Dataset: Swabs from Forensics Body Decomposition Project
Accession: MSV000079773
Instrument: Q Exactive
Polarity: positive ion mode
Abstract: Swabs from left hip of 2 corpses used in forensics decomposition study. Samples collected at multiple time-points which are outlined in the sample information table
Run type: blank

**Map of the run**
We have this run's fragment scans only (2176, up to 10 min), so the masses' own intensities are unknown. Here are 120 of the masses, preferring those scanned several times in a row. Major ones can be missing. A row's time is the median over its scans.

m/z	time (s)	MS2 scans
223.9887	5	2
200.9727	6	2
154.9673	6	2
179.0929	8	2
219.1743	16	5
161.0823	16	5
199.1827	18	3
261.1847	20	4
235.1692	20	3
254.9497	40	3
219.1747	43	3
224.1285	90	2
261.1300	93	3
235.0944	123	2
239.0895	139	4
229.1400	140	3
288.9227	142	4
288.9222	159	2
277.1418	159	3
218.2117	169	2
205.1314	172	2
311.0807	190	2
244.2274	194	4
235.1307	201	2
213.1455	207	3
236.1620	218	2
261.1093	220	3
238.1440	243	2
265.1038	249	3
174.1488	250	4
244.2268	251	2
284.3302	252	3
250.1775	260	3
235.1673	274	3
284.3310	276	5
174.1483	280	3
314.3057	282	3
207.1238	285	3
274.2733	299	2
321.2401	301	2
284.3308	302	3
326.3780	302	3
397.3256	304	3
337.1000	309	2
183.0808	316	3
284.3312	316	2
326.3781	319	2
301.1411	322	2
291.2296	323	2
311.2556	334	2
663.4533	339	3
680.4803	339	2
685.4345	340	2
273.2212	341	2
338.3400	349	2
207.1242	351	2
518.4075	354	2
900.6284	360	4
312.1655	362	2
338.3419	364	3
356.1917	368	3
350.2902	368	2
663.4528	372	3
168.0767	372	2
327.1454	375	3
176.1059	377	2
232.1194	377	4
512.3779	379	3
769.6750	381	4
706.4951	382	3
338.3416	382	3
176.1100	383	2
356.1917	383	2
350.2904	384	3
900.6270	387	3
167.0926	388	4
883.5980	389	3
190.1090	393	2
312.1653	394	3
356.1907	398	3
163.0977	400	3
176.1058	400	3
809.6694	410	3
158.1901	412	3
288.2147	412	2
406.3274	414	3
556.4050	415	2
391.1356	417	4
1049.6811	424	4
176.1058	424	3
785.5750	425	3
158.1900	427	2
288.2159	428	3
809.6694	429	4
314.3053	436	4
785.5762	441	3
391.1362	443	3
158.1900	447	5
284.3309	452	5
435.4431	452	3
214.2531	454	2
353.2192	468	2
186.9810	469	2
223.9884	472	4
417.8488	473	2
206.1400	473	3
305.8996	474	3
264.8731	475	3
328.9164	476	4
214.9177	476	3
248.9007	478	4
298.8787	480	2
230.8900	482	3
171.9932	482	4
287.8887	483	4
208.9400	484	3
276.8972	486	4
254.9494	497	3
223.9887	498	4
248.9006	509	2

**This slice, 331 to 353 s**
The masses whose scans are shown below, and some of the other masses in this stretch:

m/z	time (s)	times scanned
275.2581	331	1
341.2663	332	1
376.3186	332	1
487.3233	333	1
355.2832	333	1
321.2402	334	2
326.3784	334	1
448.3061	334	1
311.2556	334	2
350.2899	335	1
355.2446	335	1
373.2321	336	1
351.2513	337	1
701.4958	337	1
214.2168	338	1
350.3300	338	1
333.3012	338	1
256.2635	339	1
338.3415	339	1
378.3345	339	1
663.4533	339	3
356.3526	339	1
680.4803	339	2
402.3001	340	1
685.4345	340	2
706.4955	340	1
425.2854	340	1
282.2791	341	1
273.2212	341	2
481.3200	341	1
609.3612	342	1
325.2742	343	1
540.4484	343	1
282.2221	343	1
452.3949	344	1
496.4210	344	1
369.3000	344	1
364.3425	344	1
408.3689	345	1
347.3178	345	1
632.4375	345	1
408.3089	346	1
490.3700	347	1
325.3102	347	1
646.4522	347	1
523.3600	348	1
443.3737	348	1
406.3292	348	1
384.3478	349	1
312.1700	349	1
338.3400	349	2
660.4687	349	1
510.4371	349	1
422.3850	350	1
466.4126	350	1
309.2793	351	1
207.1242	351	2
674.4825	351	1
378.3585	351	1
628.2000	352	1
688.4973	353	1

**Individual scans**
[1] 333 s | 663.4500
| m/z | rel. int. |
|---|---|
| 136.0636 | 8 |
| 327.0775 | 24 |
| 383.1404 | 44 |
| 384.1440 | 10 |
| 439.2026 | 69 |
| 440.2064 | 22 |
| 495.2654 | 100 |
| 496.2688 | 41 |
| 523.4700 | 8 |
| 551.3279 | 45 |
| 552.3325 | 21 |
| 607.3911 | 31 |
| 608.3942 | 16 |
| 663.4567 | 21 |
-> Neutral formula C42H63O4P ([M+H]+); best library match Tris(2,4-di-tert-butylphenyl)phosphate, SMILES CC(C)(C)c1ccc(OP(=O)(Oc2ccc(C(C)(C)C)cc2C(C)(C)C)Oc2ccc(C(C)(C)C)cc2C(C)(C)C)c(C(C)(C)C)c1. Compound class: Organic phosphoric acids and derivatives.
Peak formulas, by exact mass: m/z 327.0775 C18H16O4P+; m/z 383.1404 C22H24O4P+; m/z 439.2026 C26H32O4P+; m/z 495.2654 C30H40O4P+ (C12H24 lost); m/z 551.3279 C34H48O4P+ (C8H16 lost); m/z 607.3911 C38H56O4P+ (C4H8 lost); m/z 663.4567 C42H64O4P+ (precursor)

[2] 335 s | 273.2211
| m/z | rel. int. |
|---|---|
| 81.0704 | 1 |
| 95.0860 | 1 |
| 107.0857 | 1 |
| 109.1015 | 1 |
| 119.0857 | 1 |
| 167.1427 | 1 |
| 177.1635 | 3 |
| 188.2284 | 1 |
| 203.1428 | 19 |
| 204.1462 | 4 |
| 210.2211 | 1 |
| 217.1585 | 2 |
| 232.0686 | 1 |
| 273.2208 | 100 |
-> Likely formula C19H28O ([M+H]+, ion C19H29O+). (p = 0.90).
Peak formulas, by exact mass: m/z 81.0704 C6H9+ (C13H20O lost); m/z 95.0860 C7H11+ (C12H18O lost); m/z 107.0857 C8H11+ (C11H18O lost); m/z 109.1015 C8H13+ (C11H16O lost); m/z 167.1427 C11H19O+ (C8H10 lost); m/z 177.1635 C13H21+ (C6H8O lost); m/z 203.1428 C14H19O+ (C5H10 lost); m/z 217.1585 C15H21O+ (C4H8 lost); m/z 273.2208 C19H29O+ (precursor)

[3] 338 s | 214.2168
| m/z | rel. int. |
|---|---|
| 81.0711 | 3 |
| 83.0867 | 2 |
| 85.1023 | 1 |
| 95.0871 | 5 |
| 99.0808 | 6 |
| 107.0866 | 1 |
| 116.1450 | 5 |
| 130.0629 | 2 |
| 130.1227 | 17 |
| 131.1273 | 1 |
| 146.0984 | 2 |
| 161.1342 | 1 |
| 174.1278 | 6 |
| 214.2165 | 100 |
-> Likely formula C13H27NO ([M+H]+, ion C13H28NO+). (p = 0.75).
Peak formulas, by exact mass: m/z 83.0867 C6H11+ (C7H17NO lost); m/z 85.1023 C6H13+ (C7H15NO lost); m/z 99.0808 C6H11O+ (C7H17N lost); m/z 107.0866 C8H11+; m/z 130.1227 C7H16NO+ (C6H12 lost); m/z 214.2165 C13H28NO+ (precursor)

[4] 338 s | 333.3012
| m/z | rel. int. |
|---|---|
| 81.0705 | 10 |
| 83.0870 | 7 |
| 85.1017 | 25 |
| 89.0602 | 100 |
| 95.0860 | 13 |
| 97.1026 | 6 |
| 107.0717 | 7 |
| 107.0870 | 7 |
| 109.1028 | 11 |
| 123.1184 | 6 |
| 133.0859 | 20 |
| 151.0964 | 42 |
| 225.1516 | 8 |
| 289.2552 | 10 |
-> Small ions: 95.0860 C7H11+, 89.0602 C4H9O2+, 85.1017 C6H13+, 81.0705 C6H9+. Ranked ion formulas (unconfirmed): C19H41O4+, score 0.39.

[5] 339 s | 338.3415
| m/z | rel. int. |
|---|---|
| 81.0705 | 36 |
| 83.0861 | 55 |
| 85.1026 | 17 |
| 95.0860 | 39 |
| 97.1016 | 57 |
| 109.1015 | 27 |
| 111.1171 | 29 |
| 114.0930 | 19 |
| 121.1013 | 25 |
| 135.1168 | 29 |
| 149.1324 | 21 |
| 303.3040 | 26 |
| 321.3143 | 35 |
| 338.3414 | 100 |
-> Composition C22H44NO+; not identified further. (p = 1.00). Likely class: Fatty Acyls.
Peak formulas, by exact mass: m/z 81.0705 C6H9+; m/z 83.0861 C6H11+; m/z 95.0860 C7H11+; m/z 97.1016 C7H13+; m/z 109.1015 C8H13+; m/z 111.1171 C8H15+; m/z 121.1013 C9H13+; m/z 135.1168 C10H15+; m/z 149.1324 C11H17+; m/z 303.3040 C22H39+ (H2O + NH3 lost); m/z 338.3414 C22H44NO+ (precursor)

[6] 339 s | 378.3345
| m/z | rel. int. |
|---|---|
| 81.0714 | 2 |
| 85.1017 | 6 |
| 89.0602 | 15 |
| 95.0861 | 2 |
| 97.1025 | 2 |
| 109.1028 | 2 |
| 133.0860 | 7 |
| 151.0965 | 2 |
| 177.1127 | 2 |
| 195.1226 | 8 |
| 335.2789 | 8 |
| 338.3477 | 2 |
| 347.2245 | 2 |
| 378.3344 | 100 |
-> Likely formula C22H45NO2 ([M+Na]+, ion C22H45NNaO2+). This ion alone may not settle the call. (p = 0.84).
Peak formulas, by exact mass: m/z 85.1017 C6H13+; m/z 95.0861 C7H11+; m/z 378.3344 C22H45NNaO2+ (precursor)

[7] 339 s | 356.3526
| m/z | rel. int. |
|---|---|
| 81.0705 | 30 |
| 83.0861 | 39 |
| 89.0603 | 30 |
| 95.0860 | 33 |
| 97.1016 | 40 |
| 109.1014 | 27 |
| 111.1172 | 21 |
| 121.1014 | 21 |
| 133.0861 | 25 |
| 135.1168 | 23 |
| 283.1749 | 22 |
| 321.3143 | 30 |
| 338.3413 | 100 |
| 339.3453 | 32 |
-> Elutes with scan 6, and together they fit one molecule, C22H45NO2, as [M+Na]+ there and [M+H]+ here. That would make the ion C22H46NO2+.
Peak formulas, by exact mass: m/z 81.0705 C6H9+; m/z 83.0861 C6H11+; m/z 95.0860 C7H11+; m/z 97.1016 C7H13+; m/z 109.1014 C8H13+; m/z 111.1172 C8H15+; m/z 121.1014 C9H13+; m/z 135.1168 C10H15+; m/z 338.3413 C22H44NO+ (H2O lost)

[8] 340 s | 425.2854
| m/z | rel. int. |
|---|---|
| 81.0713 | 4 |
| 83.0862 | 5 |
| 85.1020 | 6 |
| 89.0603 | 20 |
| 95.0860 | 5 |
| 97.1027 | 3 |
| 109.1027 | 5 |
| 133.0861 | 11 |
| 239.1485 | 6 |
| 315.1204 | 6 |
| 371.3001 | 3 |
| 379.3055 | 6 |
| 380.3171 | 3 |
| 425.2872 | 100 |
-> Small ions: 95.0860 C7H11+, 89.0603 C4H9O2+, 85.1020 C6H13+, 83.0862 C6H11+.

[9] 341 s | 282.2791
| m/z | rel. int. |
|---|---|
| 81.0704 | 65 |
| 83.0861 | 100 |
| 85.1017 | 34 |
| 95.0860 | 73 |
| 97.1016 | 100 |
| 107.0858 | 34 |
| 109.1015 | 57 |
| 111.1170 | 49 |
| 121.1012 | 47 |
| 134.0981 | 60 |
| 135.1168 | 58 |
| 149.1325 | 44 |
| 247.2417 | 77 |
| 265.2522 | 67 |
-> Composition C18H36NO+; not identified further. (p = 1.00). Likely class: Fatty Acyls. Possibly formed in the source.
Peak formulas, by exact mass: m/z 81.0704 C6H9+; m/z 83.0861 C6H11+ (C12H25NO lost); m/z 85.1017 C6H13+ (C12H23NO lost); m/z 95.0860 C7H11+ (C11H25NO lost); m/z 97.1016 C7H13+ (C11H23NO lost); m/z 107.0858 C8H11+; m/z 109.1015 C8H13+ (C10H23NO lost); m/z 111.1170 C8H15+ (C10H21NO lost); m/z 121.1012 C9H13+; m/z 135.1168 C10H15+; m/z 149.1325 C11H17+; m/z 247.2417 C18H31+ (H2O + NH3 lost); m/z 265.2522 C18H33O+ (NH3 lost)

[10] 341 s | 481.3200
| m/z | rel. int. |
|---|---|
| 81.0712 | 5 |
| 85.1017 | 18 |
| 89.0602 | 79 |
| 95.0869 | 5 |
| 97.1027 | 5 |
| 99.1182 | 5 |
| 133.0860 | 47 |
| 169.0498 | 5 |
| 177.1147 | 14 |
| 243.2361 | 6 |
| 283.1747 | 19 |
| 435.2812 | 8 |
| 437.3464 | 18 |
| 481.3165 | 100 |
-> Small ions: 89.0602 C4H9O2+, 85.1017 C6H13+.

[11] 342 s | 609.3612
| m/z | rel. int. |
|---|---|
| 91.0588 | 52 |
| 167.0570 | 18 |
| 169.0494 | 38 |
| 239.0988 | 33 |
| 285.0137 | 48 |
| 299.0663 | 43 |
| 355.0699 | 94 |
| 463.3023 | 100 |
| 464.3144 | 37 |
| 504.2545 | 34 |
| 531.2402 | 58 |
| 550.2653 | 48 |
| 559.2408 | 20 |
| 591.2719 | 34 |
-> Unknown.

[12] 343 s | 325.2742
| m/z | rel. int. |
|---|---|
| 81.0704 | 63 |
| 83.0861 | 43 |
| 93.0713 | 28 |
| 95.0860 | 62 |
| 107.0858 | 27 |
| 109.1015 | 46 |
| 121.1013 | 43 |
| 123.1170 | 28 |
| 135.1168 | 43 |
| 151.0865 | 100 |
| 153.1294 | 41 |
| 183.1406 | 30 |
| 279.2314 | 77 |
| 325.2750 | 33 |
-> Composition C20H37O3+; not identified further. (p = 1.00).
Peak formulas, by exact mass: m/z 81.0704 C6H9+; m/z 83.0861 C6H11+; m/z 95.0860 C7H11+; m/z 107.0858 C8H11+; m/z 109.1015 C8H13+; m/z 121.1013 C9H13+; m/z 123.1170 C9H15+; m/z 135.1168 C10H15+ (C10H22O3 lost); m/z 279.2314 C18H31O2+ (C2H6O lost); m/z 325.2750 C20H37O3+ (precursor)

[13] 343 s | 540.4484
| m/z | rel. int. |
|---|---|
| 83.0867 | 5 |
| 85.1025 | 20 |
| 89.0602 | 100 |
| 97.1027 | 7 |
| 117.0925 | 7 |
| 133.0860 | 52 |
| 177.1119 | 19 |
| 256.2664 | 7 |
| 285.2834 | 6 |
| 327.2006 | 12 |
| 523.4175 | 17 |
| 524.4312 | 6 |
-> Tentatively CCCCCCCCCCCCCCOCCOCCOCCOCCOCCOCCOCCO or a related isomer (C28H58O8, [M+NH4]+). (p = 0.52). Likely class: Organooxygen compounds. This scan alone may not settle the call.
Peak formulas, by exact mass: m/z 83.0867 C6H11+; m/z 327.2006 C14H31O8+

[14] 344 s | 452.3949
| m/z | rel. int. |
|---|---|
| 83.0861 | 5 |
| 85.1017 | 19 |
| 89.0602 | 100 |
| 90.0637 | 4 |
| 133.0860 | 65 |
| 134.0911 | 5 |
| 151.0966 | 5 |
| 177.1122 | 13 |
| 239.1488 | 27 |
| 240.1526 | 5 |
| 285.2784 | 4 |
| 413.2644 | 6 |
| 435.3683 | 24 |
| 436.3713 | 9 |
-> Tentatively CCCCCCCCCCCCCCOCCOCCOCCOCCOCCO or a related isomer (C24H50O6, [M+NH4]+). (p = 0.55). Likely class: Organooxygen compounds.
Peak formulas, by exact mass: m/z 83.0861 C6H11+; m/z 85.1017 C6H13+; m/z 151.0966 C6H15O4+; m/z 239.1488 C10H23O6+; m/z 435.3683 C24H51O6+ (NH3 lost)

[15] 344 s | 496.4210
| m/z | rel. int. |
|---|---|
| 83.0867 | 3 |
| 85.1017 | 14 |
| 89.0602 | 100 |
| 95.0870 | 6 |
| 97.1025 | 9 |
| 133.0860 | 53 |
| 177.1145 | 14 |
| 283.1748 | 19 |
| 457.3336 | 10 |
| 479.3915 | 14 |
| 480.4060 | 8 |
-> Ion formula probably C26H58NO7+. (p = 0.67).
Ranked candidates for C26H54O7 [M+NH4]+: 0.41 3,6,9,12,15,18-Hexaoxadotriacontan-1-ol, CCCCCCCCCCCCCCOCCOCCOCCOCCOCCOCCO; 0.59 something else
Peak formulas, by exact mass: m/z 85.1017 C6H13+; m/z 283.1748 C12H27O7+

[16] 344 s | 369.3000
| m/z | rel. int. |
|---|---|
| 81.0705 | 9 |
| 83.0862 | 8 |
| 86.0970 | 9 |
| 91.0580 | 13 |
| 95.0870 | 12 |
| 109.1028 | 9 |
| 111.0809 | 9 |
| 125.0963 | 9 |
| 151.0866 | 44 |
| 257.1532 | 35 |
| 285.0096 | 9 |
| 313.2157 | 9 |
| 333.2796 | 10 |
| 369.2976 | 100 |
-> Losses from the precursor: 2 H2O to 333.2796. Small ions: 111.0809 C7H11O+, 86.0970 C5H12N+, 83.0862 C6H11+, 81.0705 C6H9+.

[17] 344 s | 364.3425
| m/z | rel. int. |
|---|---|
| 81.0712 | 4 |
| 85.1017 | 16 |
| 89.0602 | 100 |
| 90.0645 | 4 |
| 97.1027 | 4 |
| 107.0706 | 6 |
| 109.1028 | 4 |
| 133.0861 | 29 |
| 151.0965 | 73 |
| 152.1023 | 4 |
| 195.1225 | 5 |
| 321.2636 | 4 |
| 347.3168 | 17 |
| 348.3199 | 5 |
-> Tentatively 2-[2-(2-tetradecoxyethoxy)ethoxy]ethanol, CCCCCCCCCCCCCCOCCOCCOCCO or a related isomer (C20H42O4, [M+NH4]+). (p = 0.60). Likely class: Organooxygen compounds.
Peak formulas, by exact mass: m/z 85.1017 C6H13+; m/z 107.0706 C4H11O3+; m/z 151.0965 C6H15O4+; m/z 347.3168 C20H43O4+ (NH3 lost)

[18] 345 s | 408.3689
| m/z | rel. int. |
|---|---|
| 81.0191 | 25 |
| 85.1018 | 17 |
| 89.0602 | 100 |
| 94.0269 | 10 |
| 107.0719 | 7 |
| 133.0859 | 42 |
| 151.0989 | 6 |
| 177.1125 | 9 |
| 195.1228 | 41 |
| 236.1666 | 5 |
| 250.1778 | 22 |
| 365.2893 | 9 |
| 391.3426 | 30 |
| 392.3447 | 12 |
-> Tentatively 2-[2-[2-(2-tetradecoxyethoxy)ethoxy]ethoxy]ethanol, CCCCCCCCCCCCCCOCCOCCOCCOCCO or a related isomer (C22H46O5, [M+NH4]+). (p = 0.66). Likely class: Organooxygen compounds.
Peak formulas, by exact mass: m/z 85.1018 C6H13+; m/z 195.1228 C8H19O5+; m/z 391.3426 C22H47O5+ (NH3 lost)

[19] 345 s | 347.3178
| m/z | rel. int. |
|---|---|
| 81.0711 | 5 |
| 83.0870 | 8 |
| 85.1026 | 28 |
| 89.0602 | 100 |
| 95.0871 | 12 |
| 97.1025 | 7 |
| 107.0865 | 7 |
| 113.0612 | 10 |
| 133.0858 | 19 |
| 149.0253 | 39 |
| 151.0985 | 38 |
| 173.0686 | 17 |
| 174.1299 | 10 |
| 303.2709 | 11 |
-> Small ions: 107.0865 C8H11+, 89.0602 C4H9O2+.

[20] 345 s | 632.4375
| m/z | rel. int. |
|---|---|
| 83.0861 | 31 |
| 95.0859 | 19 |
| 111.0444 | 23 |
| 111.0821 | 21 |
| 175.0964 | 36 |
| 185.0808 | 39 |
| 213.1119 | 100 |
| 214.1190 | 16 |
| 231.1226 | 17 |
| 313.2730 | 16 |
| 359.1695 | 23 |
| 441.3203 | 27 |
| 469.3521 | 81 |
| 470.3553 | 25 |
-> Ion formula probably C33H62NO10+.
Peak formulas, by exact mass: m/z 83.0861 C6H11+; m/z 95.0859 C7H11+; m/z 111.0444 C6H7O2+; m/z 175.0964 C8H15O4+; m/z 185.0808 C9H13O4+; m/z 213.1119 C11H17O4+; m/z 231.1226 C11H19O5+; m/z 313.2730 C19H37O3+; m/z 359.1695 C17H27O8+; m/z 441.3203 C25H45O6+ (C8H17NO4 lost); m/z 469.3521 C27H49O6+ (C6H13NO4 lost)

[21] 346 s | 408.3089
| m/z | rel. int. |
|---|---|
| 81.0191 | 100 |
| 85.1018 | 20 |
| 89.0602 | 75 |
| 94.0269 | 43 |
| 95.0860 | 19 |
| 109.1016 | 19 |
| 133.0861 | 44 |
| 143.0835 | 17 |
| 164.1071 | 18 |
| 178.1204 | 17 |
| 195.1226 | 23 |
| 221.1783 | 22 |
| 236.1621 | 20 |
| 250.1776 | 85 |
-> Ion formula probably C22H43NNaO4+. (p = 0.67).
Peak formulas, by exact mass: m/z 85.1018 C6H13+; m/z 94.0269 C3H5NNaO+; m/z 95.0860 C7H11+; m/z 109.1016 C8H13+; m/z 164.1071 C10H14NO+; m/z 178.1204 C9H17NNaO+; m/z 221.1783 C14H23NO+•; m/z 236.1621 C12H23NNaO2+ (C10H20O2 lost); m/z 250.1776 C13H25NNaO2+ (C9H18O2 lost)

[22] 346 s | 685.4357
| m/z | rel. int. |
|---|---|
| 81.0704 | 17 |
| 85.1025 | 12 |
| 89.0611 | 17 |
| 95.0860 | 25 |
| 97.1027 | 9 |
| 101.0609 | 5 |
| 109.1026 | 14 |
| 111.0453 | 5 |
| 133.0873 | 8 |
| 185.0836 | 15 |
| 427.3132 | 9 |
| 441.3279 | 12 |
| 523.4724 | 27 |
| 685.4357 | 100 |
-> This mass peaks at the same time as that of scan 1, and together they fit one molecule, C42H63O4P, as [M+H]+ there and [M+Na]+ here. That would make the ion C42H63NaO4P+.

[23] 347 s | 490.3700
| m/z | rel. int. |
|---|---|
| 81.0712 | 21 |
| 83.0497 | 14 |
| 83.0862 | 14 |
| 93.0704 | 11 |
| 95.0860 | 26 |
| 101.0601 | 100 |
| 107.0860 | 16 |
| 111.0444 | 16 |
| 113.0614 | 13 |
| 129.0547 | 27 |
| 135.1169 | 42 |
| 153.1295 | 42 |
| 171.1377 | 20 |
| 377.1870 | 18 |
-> Small ions: 135.1169 C10H15+, 111.0444 C6H7O2+, 107.0860 C8H11+, 101.0601 C5H9O2+, 95.0860 C7H11+, 93.0704 C7H9+, 83.0862 C6H11+, 83.0497 C5H7O+.

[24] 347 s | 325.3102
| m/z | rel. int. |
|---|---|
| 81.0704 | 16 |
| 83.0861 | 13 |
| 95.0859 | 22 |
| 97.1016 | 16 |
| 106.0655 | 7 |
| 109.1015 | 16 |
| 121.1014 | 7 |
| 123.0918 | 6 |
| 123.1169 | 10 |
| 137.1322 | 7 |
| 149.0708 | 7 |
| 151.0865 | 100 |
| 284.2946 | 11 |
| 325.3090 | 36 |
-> Likely formula C21H40O2 ([M+H]+, ion C21H41O2+).

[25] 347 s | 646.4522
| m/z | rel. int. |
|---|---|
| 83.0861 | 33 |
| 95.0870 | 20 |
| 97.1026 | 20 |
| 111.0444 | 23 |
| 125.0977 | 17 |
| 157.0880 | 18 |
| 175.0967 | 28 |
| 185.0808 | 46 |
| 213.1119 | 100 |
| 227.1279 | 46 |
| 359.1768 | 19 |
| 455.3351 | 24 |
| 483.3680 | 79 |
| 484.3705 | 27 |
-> Ion formula probably C34H64NO10+.
Peak formulas, by exact mass: m/z 83.0861 C6H11+; m/z 111.0444 C6H7O2+; m/z 175.0967 C8H15O4+; m/z 185.0808 C9H13O4+; m/z 213.1119 C11H17O4+; m/z 227.1279 C12H19O4+; m/z 483.3680 C28H51O6+ (C6H13NO4 lost)

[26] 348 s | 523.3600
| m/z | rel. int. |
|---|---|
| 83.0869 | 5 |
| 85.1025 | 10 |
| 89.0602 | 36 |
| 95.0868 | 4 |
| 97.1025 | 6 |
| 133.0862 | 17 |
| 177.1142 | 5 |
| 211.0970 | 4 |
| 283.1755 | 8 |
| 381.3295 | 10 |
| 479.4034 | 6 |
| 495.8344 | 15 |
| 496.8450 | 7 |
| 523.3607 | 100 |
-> Composition C28H52NaO7+; not identified further. This ion alone may not settle the call.

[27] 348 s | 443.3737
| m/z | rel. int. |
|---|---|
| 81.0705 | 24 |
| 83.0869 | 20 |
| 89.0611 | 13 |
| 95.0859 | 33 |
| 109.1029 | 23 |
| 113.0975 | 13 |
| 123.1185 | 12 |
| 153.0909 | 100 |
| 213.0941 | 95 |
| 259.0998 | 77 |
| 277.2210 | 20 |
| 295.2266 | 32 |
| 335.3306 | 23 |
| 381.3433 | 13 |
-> Small ions: 95.0859 C7H11+, 81.0705 C6H9+.

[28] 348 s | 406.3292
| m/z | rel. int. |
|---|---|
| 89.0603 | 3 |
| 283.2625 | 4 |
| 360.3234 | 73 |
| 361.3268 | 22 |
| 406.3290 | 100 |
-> Likely formula C23H45NO3 ([M+Na]+, ion C23H45NNaO3+). This ion alone may not settle the call. (p = 0.91).
Peak formulas, by exact mass: m/z 283.2625 C18H35O2+ (C5H10NNaO lost); m/z 360.3234 C22H43NNaO+ (CH2O2 lost); m/z 406.3290 C23H45NNaO3+ (precursor)

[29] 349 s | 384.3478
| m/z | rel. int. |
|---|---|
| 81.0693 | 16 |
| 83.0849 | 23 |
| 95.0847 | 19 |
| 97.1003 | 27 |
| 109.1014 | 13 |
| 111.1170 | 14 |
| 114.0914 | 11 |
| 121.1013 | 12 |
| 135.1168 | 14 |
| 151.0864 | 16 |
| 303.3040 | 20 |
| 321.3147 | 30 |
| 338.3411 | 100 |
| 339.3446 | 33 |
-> Elutes with scan 28, and together they fit one molecule, C23H45NO3, as [M+Na]+ there and [M+H]+ here. The ion is then C23H46NO3+.
Ranked candidates for C23H45NO3 [M+H]+: 0.09 23-amino-23-oxotricosanoic acid, NC(=O)CCCCCCCCCCCCCCCCCCCCCC(=O)O; 0.05 2-amino-8-oxotricosanoic acid, CCCCCCCCCCCCCCCC(=O)CCCCCC(N)C(=O)O; 0.86 something else
Peak formulas, by exact mass: m/z 81.0693 C6H9+; m/z 83.0849 C6H11+; m/z 109.1014 C8H13+; m/z 111.1170 C8H15+; m/z 114.0914 C6H12NO+; m/z 121.1013 C9H13+; m/z 135.1168 C10H15+; m/z 303.3040 C22H39+; m/z 321.3147 C22H41O+ (CH5NO2 lost); m/z 338.3411 C22H44NO+ (CH2O2 lost)

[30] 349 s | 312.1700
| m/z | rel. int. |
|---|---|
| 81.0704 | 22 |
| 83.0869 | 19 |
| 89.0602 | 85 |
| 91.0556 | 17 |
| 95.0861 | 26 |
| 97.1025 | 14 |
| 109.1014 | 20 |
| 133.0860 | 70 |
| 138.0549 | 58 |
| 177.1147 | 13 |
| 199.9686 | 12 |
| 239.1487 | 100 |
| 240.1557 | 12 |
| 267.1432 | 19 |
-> Small ions: 109.1014 C8H13+, 95.0861 C7H11+, 89.0602 C4H9O2+, 81.0704 C6H9+.

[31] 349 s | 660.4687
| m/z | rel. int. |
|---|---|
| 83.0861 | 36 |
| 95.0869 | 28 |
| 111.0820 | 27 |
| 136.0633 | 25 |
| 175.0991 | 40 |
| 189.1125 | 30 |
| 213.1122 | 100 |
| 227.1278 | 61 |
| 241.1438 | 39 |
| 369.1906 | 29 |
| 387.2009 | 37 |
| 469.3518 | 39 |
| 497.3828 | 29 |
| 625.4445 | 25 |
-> Composition C35H66NO10+; not identified further. (p = 1.00). Likely class: Glycerolipids.
Peak formulas, by exact mass: m/z 83.0861 C6H11+; m/z 175.0991 C11H13NO+•; m/z 189.1125 C9H17O4+; m/z 213.1122 C11H17O4+; m/z 227.1278 C12H19O4+; m/z 241.1438 C13H21O4+; m/z 387.2009 C19H31O8+; m/z 469.3518 C27H49O6+ (C8H17NO4 lost); m/z 497.3828 C29H53O6+ (C6H13NO4 lost)

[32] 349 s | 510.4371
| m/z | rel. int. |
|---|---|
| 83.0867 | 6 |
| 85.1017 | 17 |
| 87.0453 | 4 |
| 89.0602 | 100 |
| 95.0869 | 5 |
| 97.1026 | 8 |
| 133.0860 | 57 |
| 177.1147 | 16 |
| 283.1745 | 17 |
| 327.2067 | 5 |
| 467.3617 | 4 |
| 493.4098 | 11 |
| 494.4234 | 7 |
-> Likely formula C27H56O7 ([M+NH4]+, ion C27H60NO7+). (p = 0.98). Likely class: Organooxygen compounds.
Ranked candidates for C27H56O7 [M+NH4]+: 0.50 CCCCCCCCCCCCCCCOCCOCCOCCOCCOCCOCCO; 0.50 something else
Peak formulas, by exact mass: m/z 83.0867 C6H11+; m/z 85.1017 C6H13+; m/z 283.1745 C12H27O7+; m/z 493.4098 C27H57O7+ (NH3 lost)

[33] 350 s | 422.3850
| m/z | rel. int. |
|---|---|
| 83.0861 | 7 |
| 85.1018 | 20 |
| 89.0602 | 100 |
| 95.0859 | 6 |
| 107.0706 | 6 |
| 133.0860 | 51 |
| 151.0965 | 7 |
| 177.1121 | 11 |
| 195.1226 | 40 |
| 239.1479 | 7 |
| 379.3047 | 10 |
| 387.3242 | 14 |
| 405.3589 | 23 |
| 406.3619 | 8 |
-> Tentatively 2-[2-[2-(2-pentadecoxyethoxy)ethoxy]ethoxy]ethanol, CCCCCCCCCCCCCCCOCCOCCOCCOCCO or a related isomer (C23H48O5, [M+NH4]+). (p = 0.51). Likely class: Organooxygen compounds.
Peak formulas, by exact mass: m/z 83.0861 C6H11+; m/z 85.1018 C6H13+; m/z 95.0859 C7H11+; m/z 107.0706 C4H11O3+; m/z 151.0965 C6H15O4+; m/z 195.1226 C8H19O5+; m/z 405.3589 C23H49O5+ (NH3 lost)

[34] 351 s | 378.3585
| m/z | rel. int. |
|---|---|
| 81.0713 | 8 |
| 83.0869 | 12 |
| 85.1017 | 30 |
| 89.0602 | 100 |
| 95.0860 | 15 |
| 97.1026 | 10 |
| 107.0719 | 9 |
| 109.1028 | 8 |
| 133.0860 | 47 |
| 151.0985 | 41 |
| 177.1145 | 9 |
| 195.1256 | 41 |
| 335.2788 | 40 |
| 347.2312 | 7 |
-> Tentatively 2-[2-(2-pentadecoxyethoxy)ethoxy]ethanol, CCCCCCCCCCCCCCCOCCOCCOCCO or a related isomer (C21H44O4, [M+NH4]+). (p = 0.51). Likely class: Organooxygen compounds. This scan alone may not settle the call.
Peak formulas, by exact mass: m/z 85.1017 C6H13+; m/z 95.0860 C7H11+

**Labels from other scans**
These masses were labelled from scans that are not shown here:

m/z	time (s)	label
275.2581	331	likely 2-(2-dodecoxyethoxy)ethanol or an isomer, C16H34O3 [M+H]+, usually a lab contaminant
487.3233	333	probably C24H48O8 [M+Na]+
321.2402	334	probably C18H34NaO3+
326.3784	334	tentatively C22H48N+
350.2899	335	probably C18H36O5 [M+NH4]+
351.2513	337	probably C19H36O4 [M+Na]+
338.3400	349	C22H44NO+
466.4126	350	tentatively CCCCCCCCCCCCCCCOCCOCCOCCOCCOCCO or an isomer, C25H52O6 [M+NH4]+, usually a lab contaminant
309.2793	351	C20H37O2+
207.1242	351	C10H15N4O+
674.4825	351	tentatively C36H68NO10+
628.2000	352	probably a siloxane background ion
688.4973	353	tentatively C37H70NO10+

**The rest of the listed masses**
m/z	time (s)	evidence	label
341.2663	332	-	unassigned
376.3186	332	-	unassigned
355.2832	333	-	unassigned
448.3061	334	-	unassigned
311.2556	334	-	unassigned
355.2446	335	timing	probably [M+Na]+ of the molecule that gives 350.2899 (C18H36O5)
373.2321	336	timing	probably [M+2Na-H]+ of the molecule that gives 351.2513 (C19H36O4)
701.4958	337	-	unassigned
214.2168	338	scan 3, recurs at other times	probably C13H27NO [M+H]+ (perhaps background, or a peak's tail)
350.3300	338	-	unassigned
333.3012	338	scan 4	unassigned
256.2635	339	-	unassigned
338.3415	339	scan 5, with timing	probably [M+H-H2O]+ of the molecule that gives 356.3526 (C22H45NO2)
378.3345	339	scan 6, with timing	probably [M+Na]+ of the molecule that gives 356.3526 (C22H45NO2)
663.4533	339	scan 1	putatively Tris(2,4-di-tert-butylphenyl)phosphate, C42H63O4P [M+H]+, usually a lab contaminant
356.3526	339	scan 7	probably C22H45NO2 [M+H]+
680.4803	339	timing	probably [M+NH4]+ of the molecule that gives 663.4533 (putatively Tris(2,4-di-tert-butylphenyl)phosphate), usually a lab contaminant
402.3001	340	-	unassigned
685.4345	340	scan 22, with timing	probably [M+Na]+ of the molecule that gives 663.4533 (putatively Tris(2,4-di-tert-butylphenyl)phosphate), usually a lab contaminant
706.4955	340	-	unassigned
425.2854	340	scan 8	unassigned
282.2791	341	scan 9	C18H36NO+
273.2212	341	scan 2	probably C19H28O [M+H]+
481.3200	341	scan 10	unassigned
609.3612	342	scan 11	unassigned
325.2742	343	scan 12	C20H37O3+
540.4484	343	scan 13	tentatively CCCCCCCCCCCCCCOCCOCCOCCOCCOCCOCCOCCO or an isomer, C28H58O8 [M+NH4]+, usually a lab contaminant
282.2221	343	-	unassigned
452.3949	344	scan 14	tentatively CCCCCCCCCCCCCCOCCOCCOCCOCCOCCO or an isomer, C24H50O6 [M+NH4]+, usually a lab contaminant
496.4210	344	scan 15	tentatively C26H58NO7+, in a PEG-type series, so probably a contaminant
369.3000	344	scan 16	unassigned
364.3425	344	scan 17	tentatively 2-[2-(2-tetradecoxyethoxy)ethoxy]ethanol or an isomer, C20H42O4 [M+NH4]+, usually a lab contaminant
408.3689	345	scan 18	tentatively 2-[2-[2-(2-tetradecoxyethoxy)ethoxy]ethoxy]ethanol or an isomer, C22H46O5 [M+NH4]+, usually a lab contaminant
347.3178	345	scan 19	unassigned
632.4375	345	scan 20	tentatively C33H62NO10+
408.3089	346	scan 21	tentatively C22H43NNaO4+
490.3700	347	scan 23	unassigned
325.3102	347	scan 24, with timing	probably [M+H-2H2O]+ of the molecule that gives 378.3585 (tentatively 2-[2-(2-pentadecoxyethoxy)ethoxy]ethanol or an isomer), usually a lab contaminant
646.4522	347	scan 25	tentatively C34H64NO10+
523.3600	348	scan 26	probably C28H52NaO7+
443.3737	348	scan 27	unassigned
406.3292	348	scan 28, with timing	probably [M+Na]+ of the molecule that gives 384.3478 (C23H45NO3)
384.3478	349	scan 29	probably C23H45NO3 [M+H]+
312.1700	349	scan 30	unassigned
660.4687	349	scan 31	C35H66NO10+
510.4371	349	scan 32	probably C27H56O7 [M+NH4]+
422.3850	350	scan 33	tentatively 2-[2-[2-(2-pentadecoxyethoxy)ethoxy]ethoxy]ethanol or an isomer, C23H48O5 [M+NH4]+, usually a lab contaminant
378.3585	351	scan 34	tentatively 2-[2-(2-pentadecoxyethoxy)ethoxy]ethanol or an isomer, C21H44O4 [M+NH4]+, usually a lab contaminant

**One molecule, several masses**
- At 335 s, 2 masses probably come from one molecule, C18H36O5: 350.2899 [M+NH4]+ and 355.2446 [M+Na]+.
- At 337 s, 2 masses probably come from one molecule, C19H36O4: 351.2513 [M+Na]+ and 373.2321 [M+2Na-H]+.
- At 339 s, 3 masses probably come from one molecule, putatively Tris(2,4-di-tert-butylphenyl)phosphate (C42H63O4P), usually a lab contaminant: 663.4533 [M+H]+, 685.4345 [M+Na]+ and 680.4803 [M+NH4]+.
- At 339 s, 3 masses probably come from one molecule, C22H45NO2: 356.3526 [M+H]+, 378.3345 [M+Na]+ and 338.3415 [M+H-H2O]+.
- At 349 s, 2 masses probably come from one molecule, C23H45NO3: 384.3478 [M+H]+ and 406.3292 [M+Na]+.
- At 351 s, 2 masses probably come from one molecule, tentatively 2-[2-(2-pentadecoxyethoxy)ethoxy]ethanol or an isomer (C21H44O4), usually a lab contaminant: 378.3585 [M+NH4]+ and 325.3102 [M+H-2H2O]+.